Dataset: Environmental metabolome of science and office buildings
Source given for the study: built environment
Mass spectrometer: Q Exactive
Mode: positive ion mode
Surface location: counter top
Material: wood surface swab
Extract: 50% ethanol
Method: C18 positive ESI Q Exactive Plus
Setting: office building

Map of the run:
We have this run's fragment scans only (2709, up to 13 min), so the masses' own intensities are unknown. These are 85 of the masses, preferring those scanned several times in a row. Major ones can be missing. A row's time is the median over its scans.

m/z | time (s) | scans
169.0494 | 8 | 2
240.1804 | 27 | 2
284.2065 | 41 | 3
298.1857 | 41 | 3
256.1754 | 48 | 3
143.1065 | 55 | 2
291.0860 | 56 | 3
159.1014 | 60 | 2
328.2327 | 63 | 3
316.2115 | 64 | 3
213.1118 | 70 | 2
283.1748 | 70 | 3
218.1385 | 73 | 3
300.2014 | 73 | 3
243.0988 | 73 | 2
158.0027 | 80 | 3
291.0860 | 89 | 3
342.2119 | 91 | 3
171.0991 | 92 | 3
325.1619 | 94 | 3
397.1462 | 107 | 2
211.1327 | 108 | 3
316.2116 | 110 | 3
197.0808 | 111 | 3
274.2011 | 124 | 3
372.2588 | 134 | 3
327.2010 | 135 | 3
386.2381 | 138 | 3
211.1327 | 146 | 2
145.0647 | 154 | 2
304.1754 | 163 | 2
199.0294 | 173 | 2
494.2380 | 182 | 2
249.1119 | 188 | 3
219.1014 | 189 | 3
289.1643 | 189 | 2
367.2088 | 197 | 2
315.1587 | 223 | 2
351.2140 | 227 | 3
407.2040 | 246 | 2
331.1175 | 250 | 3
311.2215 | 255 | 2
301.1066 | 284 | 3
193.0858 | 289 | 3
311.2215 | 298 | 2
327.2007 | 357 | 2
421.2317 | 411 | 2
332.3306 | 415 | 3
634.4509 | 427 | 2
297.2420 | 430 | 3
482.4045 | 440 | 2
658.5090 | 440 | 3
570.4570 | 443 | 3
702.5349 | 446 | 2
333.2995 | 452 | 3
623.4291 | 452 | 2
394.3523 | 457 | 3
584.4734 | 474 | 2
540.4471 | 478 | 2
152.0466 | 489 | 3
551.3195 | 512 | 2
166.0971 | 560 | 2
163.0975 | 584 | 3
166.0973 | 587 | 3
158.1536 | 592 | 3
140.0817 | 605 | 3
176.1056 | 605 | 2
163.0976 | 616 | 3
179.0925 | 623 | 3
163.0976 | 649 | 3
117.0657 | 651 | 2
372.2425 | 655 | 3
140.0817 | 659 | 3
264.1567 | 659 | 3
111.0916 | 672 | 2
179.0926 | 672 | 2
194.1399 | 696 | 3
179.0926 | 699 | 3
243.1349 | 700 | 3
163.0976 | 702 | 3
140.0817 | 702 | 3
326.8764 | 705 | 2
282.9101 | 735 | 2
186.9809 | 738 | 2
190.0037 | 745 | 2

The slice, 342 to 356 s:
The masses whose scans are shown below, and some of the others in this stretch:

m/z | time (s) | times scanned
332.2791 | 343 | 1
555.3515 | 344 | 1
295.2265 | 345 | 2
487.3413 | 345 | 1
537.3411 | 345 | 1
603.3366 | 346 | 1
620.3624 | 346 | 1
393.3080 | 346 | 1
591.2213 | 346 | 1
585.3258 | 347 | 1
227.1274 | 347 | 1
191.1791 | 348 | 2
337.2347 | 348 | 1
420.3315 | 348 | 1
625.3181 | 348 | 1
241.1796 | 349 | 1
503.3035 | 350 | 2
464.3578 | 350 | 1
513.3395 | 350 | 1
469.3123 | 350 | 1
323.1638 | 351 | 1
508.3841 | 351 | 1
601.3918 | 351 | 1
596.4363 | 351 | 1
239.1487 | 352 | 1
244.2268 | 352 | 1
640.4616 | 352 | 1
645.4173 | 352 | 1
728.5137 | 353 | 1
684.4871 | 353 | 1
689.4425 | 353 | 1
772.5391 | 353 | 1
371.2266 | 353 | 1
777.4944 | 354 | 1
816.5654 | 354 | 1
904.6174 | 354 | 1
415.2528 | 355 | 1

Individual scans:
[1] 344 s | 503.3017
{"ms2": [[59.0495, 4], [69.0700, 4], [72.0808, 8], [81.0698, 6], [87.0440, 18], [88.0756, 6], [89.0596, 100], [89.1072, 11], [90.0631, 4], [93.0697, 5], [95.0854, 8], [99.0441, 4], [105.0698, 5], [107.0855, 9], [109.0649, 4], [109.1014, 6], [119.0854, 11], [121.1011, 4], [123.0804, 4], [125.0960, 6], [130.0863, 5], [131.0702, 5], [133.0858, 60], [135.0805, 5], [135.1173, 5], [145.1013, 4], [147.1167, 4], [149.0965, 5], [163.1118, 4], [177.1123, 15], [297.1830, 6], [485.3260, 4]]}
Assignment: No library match. No confident formula. Low-mass fragments fit 133.0858 C6H13O3+, 130.0863 C6H12NO2+, 125.0960 C8H13O+, 119.0854 C9H11+, 109.1014 C8H13+, 107.0855 C8H11+, 95.0854 C7H11+, 89.1072 C4H13N2+, 89.0596 C4H9O2+, 88.0756 C4H10NO+, 87.0440 C4H7O2+, 81.0698 C6H9+, 72.0808 C4H10N+.

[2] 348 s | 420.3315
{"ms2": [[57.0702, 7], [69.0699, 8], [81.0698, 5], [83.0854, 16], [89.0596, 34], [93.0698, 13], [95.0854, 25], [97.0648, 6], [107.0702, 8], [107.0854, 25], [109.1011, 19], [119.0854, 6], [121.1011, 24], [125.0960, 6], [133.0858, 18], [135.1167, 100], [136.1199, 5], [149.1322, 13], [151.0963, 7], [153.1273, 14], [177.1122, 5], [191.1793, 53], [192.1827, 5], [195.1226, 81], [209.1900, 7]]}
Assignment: Likely formula C22H42O6 ([M+NH4]+, ion C22H46NO6+). Estimated probability 0.91.
Peak formulas, by exact mass:
  m/z 209.1900 C14H25O+
  m/z 195.1226 C8H19O5+
  m/z 191.1793 C14H23+
  m/z 153.1273 C10H17O+
  m/z 151.0963 C6H15O4+
  m/z 149.1322 C11H17+
  m/z 135.1167 C10H15+
  m/z 125.0960 C8H13O+
  m/z 121.1011 C9H13+
  m/z 119.0854 C9H11+
  m/z 109.1011 C8H13+
  m/z 107.0854 C8H11+
  m/z 107.0702 C4H11O3+
  m/z 97.0648 C6H9O+
  m/z 95.0854 C7H11+
  m/z 93.0698 C7H9+
  m/z 83.0854 C6H11+
  m/z 81.0698 C6H9+
  m/z 69.0699 C5H9+
  m/z 57.0702 C4H9+

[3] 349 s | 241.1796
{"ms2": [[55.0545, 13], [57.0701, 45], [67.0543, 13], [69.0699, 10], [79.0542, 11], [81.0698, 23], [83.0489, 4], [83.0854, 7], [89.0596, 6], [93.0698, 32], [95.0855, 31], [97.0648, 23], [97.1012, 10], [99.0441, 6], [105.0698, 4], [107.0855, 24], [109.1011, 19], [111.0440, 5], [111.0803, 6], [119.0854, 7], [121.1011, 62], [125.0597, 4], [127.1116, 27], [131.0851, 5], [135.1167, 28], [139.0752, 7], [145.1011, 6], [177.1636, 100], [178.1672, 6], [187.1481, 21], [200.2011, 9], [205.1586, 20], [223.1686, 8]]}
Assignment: Level 3: related to the [M+H-H2O]+ ion of Dodecanedioic acid, O=C(O)CCCCCCCCCCC(=O)O, with +C2H4 (+28.0313 Da). Ion formula C14H25O3+. The scaffold is a hypothesis.
Peak formulas, by exact mass:
  m/z 187.1481 C14H19+
  m/z 177.1636 C13H21+
  m/z 145.1011 C11H13+
  m/z 135.1167 C10H15+
  m/z 131.0851 C10H11+
  m/z 127.1116 C8H15O+
  m/z 121.1011 C9H13+
  m/z 119.0854 C9H11+
  m/z 111.0803 C7H11O+
  m/z 109.1011 C8H13+
  m/z 107.0855 C8H11+
  m/z 105.0698 C8H9+
  m/z 97.1012 C7H13+
  m/z 97.0648 C6H9O+
  m/z 95.0855 C7H11+
  m/z 93.0698 C7H9+
  m/z 83.0854 C6H11+
  m/z 83.0489 C5H7O+
  m/z 81.0698 C6H9+
  m/z 79.0542 C6H7+
  m/z 69.0699 C5H9+
  m/z 67.0543 C5H7+
  m/z 57.0701 C4H9+
  m/z 55.0545 C4H7+

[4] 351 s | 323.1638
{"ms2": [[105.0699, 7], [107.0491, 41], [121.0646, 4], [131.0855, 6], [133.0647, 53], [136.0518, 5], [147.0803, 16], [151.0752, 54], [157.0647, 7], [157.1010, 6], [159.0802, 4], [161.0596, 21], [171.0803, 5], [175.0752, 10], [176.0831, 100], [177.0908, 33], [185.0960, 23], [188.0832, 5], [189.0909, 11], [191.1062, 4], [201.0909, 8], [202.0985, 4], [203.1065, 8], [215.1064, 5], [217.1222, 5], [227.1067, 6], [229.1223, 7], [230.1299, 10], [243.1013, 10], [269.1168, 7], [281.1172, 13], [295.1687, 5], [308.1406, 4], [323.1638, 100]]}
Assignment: Best ion formula, uncertain: C21H23O3+. This ion alone may not settle the call. Estimated probability 0.79.
Peak formulas, by exact mass:
  m/z 323.1638 C21H23O3+ precursor
  m/z 295.1687 C20H23O2+
  m/z 281.1172 C18H17O3+
  m/z 269.1168 C17H17O3+
  m/z 243.1013 C15H15O3+
  m/z 230.1299 C15H18O2+•
  m/z 229.1223 C15H17O2+
  m/z 227.1067 C15H15O2+
  m/z 217.1222 C14H17O2+
  m/z 215.1064 C14H15O2+
  m/z 203.1065 C13H15O2+
  m/z 201.0909 C13H13O2+
  m/z 191.1062 C12H15O2+
  m/z 189.0909 C12H13O2+
  m/z 185.0960 C13H13O+
  m/z 177.0908 C11H13O2+
  m/z 176.0831 C11H12O2+•
  m/z 175.0752 C11H11O2+
  m/z 171.0803 C12H11O+
  m/z 161.0596 C10H9O2+
  m/z 159.0802 C11H11O+
  m/z 157.1010 C12H13+
  m/z 157.0647 C11H9O+
  m/z 151.0752 C9H11O2+
  m/z 147.0803 C10H11O+
  m/z 133.0647 C9H9O+
  m/z 131.0855 C10H11+
  m/z 121.0646 C8H9O+
  m/z 107.0491 C7H7O+
  m/z 105.0699 C8H9+

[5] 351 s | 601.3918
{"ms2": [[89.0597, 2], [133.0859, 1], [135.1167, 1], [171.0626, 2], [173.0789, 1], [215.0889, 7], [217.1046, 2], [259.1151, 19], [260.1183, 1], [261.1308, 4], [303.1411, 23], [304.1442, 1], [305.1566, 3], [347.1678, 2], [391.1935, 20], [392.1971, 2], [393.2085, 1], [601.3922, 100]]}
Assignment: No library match. No confident formula. Low-mass fragments fit 135.1167 C10H15+, 133.0859 C6H13O3+, 89.0597 C4H9O2+.

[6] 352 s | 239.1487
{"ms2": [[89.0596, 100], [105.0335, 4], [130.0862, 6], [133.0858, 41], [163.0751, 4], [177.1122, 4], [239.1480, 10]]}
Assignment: The ion is C10H23O6+. Estimated probability 1.00. Likely class: Organooxygen compounds.
Peak formulas, by exact mass:
  m/z 239.1480 C10H23O6+ precursor
  m/z 177.1122 C8H17O4+
  m/z 133.0858 C6H13O3+
  m/z 105.0335 C7H5O+
  m/z 89.0596 C4H9O2+

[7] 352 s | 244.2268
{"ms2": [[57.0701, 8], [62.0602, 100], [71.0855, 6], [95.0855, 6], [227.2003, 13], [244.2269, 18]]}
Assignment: Neutral formula C14H29NO2 ([M+H]+); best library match N-lauroylethanolamine, SMILES CCCCCCCCCCCC(=O)NCCO. Chain, branch and double-bond positions are not determined. (Organic nitrogen compounds > Organonitrogen compounds).
Peak formulas, by exact mass:
  m/z 244.2269 C14H30NO2+ precursor
  m/z 227.2003 C14H27O2+
  m/z 95.0855 C7H11+
  m/z 71.0855 C5H11+
  m/z 62.0602 C2H8NO+
  m/z 57.0701 C4H9+

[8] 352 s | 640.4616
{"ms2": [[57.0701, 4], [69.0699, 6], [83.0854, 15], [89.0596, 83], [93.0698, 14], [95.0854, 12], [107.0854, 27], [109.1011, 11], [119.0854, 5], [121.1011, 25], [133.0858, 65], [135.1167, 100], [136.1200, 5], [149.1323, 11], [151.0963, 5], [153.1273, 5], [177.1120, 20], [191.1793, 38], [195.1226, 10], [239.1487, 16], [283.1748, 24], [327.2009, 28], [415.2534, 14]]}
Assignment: Best ion formula, uncertain: C32H66NO11+. This ion alone may not settle the call. Estimated probability 0.75.
Peak formulas, by exact mass:
  m/z 415.2534 C18H39O10+
  m/z 327.2009 C14H31O8+
  m/z 283.1748 C12H27O7+
  m/z 239.1487 C10H23O6+
  m/z 195.1226 C8H19O5+
  m/z 191.1793 C14H23+
  m/z 177.1120 C8H17O4+
  m/z 153.1273 C10H17O+
  m/z 151.0963 C6H15O4+
  m/z 149.1323 C11H17+
  m/z 135.1167 C10H15+
  m/z 133.0858 C6H13O3+
  m/z 121.1011 C9H13+
  m/z 119.0854 C9H11+
  m/z 109.1011 C8H13+
  m/z 107.0854 C8H11+
  m/z 95.0854 C7H11+
  m/z 93.0698 C7H9+
  m/z 89.0596 C4H9O2+
  m/z 83.0854 C6H11+
  m/z 69.0699 C5H9+
  m/z 57.0701 C4H9+

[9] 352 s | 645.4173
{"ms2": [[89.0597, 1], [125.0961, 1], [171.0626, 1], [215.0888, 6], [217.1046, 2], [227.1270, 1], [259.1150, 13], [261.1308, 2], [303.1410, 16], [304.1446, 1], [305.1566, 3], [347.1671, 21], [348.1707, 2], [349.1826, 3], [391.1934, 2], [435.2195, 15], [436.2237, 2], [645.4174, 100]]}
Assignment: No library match. No confident formula. Low-mass fragments fit 89.0597 C4H9O2+.

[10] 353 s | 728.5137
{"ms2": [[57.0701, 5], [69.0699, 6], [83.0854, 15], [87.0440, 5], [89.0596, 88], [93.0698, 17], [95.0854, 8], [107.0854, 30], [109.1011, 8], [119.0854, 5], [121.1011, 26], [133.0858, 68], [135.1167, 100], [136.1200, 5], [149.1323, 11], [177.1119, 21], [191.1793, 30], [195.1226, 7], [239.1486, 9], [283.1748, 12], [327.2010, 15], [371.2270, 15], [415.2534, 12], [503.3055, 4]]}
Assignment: Best ion formula, uncertain: C36H74NO13+. This spectrum alone may not be enough to confirm it. Estimated probability 0.81.
Chance of each structure for C36H70O13 [M+NH4]+:
  0.12 CCCCCCCCCC(=O)OCCOCCOCCOCCOCCOCCOCCOCCOCCOCCOC(=O)CCCCC
  0.08 CCCCC(CC)C(=O)OCCOCCOCCOCCOCCOCCOCCOCCOCCOCCOC(=O)C(CC)CCCC
  0.04 CCCCCCCC(=O)OCCOCCOCCOCCOCCOCCOCCOCCOCCOCCOC(=O)C(CC)CCCC
  0.76 something else
Peak formulas, by exact mass:
  m/z 503.3055 C22H47O12+
  m/z 415.2534 C18H39O10+
  m/z 371.2270 C16H35O9+
  m/z 327.2010 C14H31O8+
  m/z 283.1748 C12H27O7+
  m/z 239.1486 C10H23O6+
  m/z 195.1226 C8H19O5+
  m/z 191.1793 C14H23+
  m/z 177.1119 C8H17O4+
  m/z 149.1323 C11H17+
  m/z 135.1167 C10H15+
  m/z 133.0858 C6H13O3+
  m/z 121.1011 C9H13+
  m/z 119.0854 C9H11+
  m/z 109.1011 C8H13+
  m/z 107.0854 C8H11+
  m/z 95.0854 C7H11+
  m/z 93.0698 C7H9+
  m/z 89.0596 C4H9O2+
  m/z 87.0440 C4H7O2+
  m/z 83.0854 C6H11+
  m/z 69.0699 C5H9+
  m/z 57.0701 C4H9+

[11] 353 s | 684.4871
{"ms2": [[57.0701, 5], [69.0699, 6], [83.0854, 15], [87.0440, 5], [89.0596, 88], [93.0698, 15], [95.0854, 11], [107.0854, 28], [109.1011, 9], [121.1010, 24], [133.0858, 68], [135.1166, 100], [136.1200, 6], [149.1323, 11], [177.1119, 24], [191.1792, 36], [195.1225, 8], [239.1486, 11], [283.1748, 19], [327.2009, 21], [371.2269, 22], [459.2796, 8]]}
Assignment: Best ion formula, uncertain: C34H70NO12+. Estimated probability 0.70.
Chance of each structure for C34H66O12 [M+NH4]+:
  0.38 CC(C)CC(C)(C#CC(C)(CC(C)C)OCCOCCOCCOCCOCCO)OCCOCCOCCOCCOCCO
  0.62 something else
Peak formulas, by exact mass:
  m/z 459.2796 C20H43O11+
  m/z 371.2269 C16H35O9+
  m/z 327.2009 C14H31O8+
  m/z 283.1748 C12H27O7+
  m/z 239.1486 C10H23O6+
  m/z 195.1225 C8H19O5+
  m/z 191.1792 C14H23+
  m/z 177.1119 C8H17O4+
  m/z 149.1323 C11H17+
  m/z 135.1166 C10H15+
  m/z 133.0858 C6H13O3+
  m/z 121.1010 C9H13+
  m/z 109.1011 C8H13+
  m/z 107.0854 C8H11+
  m/z 95.0854 C7H11+
  m/z 93.0698 C7H9+
  m/z 89.0596 C4H9O2+
  m/z 87.0440 C4H7O2+
  m/z 83.0854 C6H11+
  m/z 69.0699 C5H9+
  m/z 57.0701 C4H9+

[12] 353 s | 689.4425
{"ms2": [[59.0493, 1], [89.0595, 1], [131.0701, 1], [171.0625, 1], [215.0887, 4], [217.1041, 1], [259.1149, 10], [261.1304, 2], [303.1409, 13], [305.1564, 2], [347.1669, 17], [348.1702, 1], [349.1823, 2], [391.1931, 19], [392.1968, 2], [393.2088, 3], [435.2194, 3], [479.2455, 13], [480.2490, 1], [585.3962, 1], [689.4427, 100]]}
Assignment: Best ion formula, uncertain: C34H66NaO12+. This ion alone may not settle the call. Estimated probability 0.67.
Peak formulas, by exact mass:
  m/z 689.4427 C34H66NaO12+ precursor
  m/z 585.3962 C30H58NaO9+
  m/z 479.2455 C20H40NaO11+
  m/z 435.2194 C18H36NaO10+
  m/z 393.2088 C16H34NaO9+
  m/z 391.1931 C16H32NaO9+
  m/z 349.1823 C14H30NaO8+
  m/z 347.1669 C14H28NaO8+
  m/z 305.1564 C12H26NaO7+
  m/z 303.1409 C12H24NaO7+
  m/z 261.1304 C10H22NaO6+
  m/z 259.1149 C10H20NaO6+
  m/z 217.1041 C8H18NaO5+
  m/z 215.0887 C8H16NaO5+
  m/z 171.0625 C6H12NaO4+
  m/z 131.0701 C6H11O3+
  m/z 89.0595 C4H9O2+
  m/z 59.0493 C3H7O+

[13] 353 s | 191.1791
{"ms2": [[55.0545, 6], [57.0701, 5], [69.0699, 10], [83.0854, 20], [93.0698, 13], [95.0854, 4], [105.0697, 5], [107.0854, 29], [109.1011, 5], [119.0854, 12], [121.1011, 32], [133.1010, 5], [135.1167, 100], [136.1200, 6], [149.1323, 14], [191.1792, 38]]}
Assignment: The ion is C14H23+. Estimated probability 1.00.
Peak formulas, by exact mass:
  m/z 191.1792 C14H23+ precursor
  m/z 149.1323 C11H17+
  m/z 135.1167 C10H15+
  m/z 133.1010 C10H13+
  m/z 121.1011 C9H13+
  m/z 119.0854 C9H11+
  m/z 109.1011 C8H13+
  m/z 107.0854 C8H11+
  m/z 105.0697 C8H9+
  m/z 95.0854 C7H11+
  m/z 93.0698 C7H9+
  m/z 83.0854 C6H11+
  m/z 69.0699 C5H9+
  m/z 57.0701 C4H9+
  m/z 55.0545 C4H7+

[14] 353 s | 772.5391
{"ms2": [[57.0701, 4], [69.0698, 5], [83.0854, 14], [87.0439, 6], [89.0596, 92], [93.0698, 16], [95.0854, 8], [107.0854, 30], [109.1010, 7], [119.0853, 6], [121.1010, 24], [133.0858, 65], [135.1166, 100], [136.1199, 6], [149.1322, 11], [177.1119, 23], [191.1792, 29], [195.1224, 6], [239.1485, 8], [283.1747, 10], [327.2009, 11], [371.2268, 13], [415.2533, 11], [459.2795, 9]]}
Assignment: Best ion formula, uncertain: C38H78NO14+. This spectrum alone may not be enough to confirm it. Estimated probability 0.61.
Peak formulas, by exact mass:
  m/z 459.2795 C20H43O11+
  m/z 415.2533 C18H39O10+
  m/z 371.2268 C16H35O9+
  m/z 327.2009 C14H31O8+
  m/z 283.1747 C12H27O7+
  m/z 239.1485 C10H23O6+
  m/z 195.1224 C8H19O5+
  m/z 191.1792 C14H23+
  m/z 177.1119 C8H17O4+
  m/z 149.1322 C11H17+
  m/z 135.1166 C10H15+
  m/z 133.0858 C6H13O3+
  m/z 121.1010 C9H13+
  m/z 119.0853 C9H11+
  m/z 109.1010 C8H13+
  m/z 107.0854 C8H11+
  m/z 95.0854 C7H11+
  m/z 93.0698 C7H9+
  m/z 89.0596 C4H9O2+
  m/z 87.0439 C4H7O2+
  m/z 83.0854 C6H11+
  m/z 69.0698 C5H9+
  m/z 57.0701 C4H9+

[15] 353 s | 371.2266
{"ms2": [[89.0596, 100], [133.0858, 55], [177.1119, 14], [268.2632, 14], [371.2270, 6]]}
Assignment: The ion is C16H35O9+. Estimated probability 0.99. Likely class: Organooxygen compounds.
Peak formulas, by exact mass:
  m/z 371.2270 C16H35O9+ precursor
  m/z 177.1119 C8H17O4+
  m/z 133.0858 C6H13O3+
  m/z 89.0596 C4H9O2+

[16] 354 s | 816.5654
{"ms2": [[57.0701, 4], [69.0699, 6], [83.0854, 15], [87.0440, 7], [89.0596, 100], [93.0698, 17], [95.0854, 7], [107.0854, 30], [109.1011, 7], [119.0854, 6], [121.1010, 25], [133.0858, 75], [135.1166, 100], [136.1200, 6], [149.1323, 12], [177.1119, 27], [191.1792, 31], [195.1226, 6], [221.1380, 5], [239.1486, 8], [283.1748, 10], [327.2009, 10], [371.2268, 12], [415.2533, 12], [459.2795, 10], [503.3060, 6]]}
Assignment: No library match. No confident formula. Low-mass fragments fit 149.1323 C11H17+, 135.1166 C10H15+, 133.0858 C6H13O3+, 121.1010 C9H13+, 119.0854 C9H11+, 109.1011 C8H13+, 107.0854 C8H11+, 95.0854 C7H11+, 93.0698 C7H9+, 89.0596 C4H9O2+, 87.0440 C4H7O2+, 83.0854 C6H11+, 69.0699 C5H9+.

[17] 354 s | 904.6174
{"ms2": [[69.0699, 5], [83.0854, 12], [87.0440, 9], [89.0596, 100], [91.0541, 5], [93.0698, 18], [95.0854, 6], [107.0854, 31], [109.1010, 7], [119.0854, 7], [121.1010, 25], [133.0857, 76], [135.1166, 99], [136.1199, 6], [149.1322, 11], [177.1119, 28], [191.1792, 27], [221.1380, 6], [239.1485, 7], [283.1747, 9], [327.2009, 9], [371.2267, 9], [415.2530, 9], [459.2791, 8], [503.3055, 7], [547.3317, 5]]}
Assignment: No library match. No confident formula. Low-mass fragments fit 149.1322 C11H17+, 135.1166 C10H15+, 133.0857 C6H13O3+, 121.1010 C9H13+, 119.0854 C9H11+, 109.1010 C8H13+, 107.0854 C8H11+, 95.0854 C7H11+, 93.0698 C7H9+, 89.0596 C4H9O2+, 87.0440 C4H7O2+, 83.0854 C6H11+.

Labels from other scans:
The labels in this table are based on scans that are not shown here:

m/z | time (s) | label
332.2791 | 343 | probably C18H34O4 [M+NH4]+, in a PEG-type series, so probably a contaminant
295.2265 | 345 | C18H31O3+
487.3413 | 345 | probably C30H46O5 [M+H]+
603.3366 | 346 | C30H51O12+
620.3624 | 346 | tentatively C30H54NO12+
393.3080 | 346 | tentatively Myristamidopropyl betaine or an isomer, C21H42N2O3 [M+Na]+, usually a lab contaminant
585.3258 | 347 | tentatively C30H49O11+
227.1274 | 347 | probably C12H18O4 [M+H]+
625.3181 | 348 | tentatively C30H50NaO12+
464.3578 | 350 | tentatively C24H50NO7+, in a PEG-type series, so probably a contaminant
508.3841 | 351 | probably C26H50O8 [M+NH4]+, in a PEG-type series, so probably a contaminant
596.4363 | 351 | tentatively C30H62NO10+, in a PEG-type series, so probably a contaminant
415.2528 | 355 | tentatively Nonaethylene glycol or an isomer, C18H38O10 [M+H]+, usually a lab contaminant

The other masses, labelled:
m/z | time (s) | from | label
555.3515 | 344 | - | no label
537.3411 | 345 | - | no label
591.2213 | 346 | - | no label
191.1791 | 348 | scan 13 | C14H23+
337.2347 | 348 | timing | probably [M+Na]+ of the molecule that gives 332.2791 (C18H34O4), in a PEG-type series, so probably a contaminant
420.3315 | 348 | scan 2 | probably C22H42O6 [M+NH4]+, in a PEG-type series, so probably a contaminant
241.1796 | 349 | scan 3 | C14H25O3+
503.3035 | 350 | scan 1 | no label
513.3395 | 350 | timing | probably [M+Na]+ of the molecule that gives 508.3841 (C26H50O8), in a PEG-type series, so probably a contaminant
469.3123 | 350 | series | probably a PEG-type polymer or detergent, one of a series 44.026 Da apart in neutral mass
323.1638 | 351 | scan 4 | tentatively C21H23O3+
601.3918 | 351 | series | probably a PEG-type polymer or detergent, one of a series 44.026 Da apart in neutral mass
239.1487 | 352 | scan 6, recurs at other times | C10H23O6+ (perhaps background, or a peak's tail)
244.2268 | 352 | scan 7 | putatively N-lauroylethanolamine or an isomer, C14H29NO2 [M+H]+
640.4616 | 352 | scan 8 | tentatively C32H66NO11+, in a PEG-type series, so probably a contaminant
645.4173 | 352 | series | probably a PEG-type polymer or detergent, one of a series 44.026 Da apart in neutral mass
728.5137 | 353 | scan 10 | tentatively C36H74NO13+, in a PEG-type series, so probably a contaminant
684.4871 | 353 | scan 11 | tentatively C34H70NO12+, in a PEG-type series, so probably a contaminant
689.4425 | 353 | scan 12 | tentatively C34H66NaO12+, in a PEG-type series, so probably a contaminant
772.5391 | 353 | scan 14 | tentatively C38H78NO14+, in a PEG-type series, so probably a contaminant
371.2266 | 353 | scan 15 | C16H35O9+, in a PEG-type series, so probably a contaminant
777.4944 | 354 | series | probably a PEG-type polymer or detergent, one of a series 44.026 Da apart in neutral mass
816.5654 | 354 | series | probably a PEG-type polymer or detergent, one of a series 44.026 Da apart in neutral mass
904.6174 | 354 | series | probably a PEG-type polymer or detergent, one of a series 44.026 Da apart in neutral mass

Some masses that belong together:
- At 343 s, 2 masses probably come from one molecule, C18H34O4, in a PEG-type series, so probably a contaminant: 332.2791 [M+NH4]+ and 337.2347 [M+Na]+.
- At 351 s, 2 masses probably come from one molecule, C26H50O8, in a PEG-type series, so probably a contaminant: 508.3841 [M+NH4]+ and 513.3395 [M+Na]+.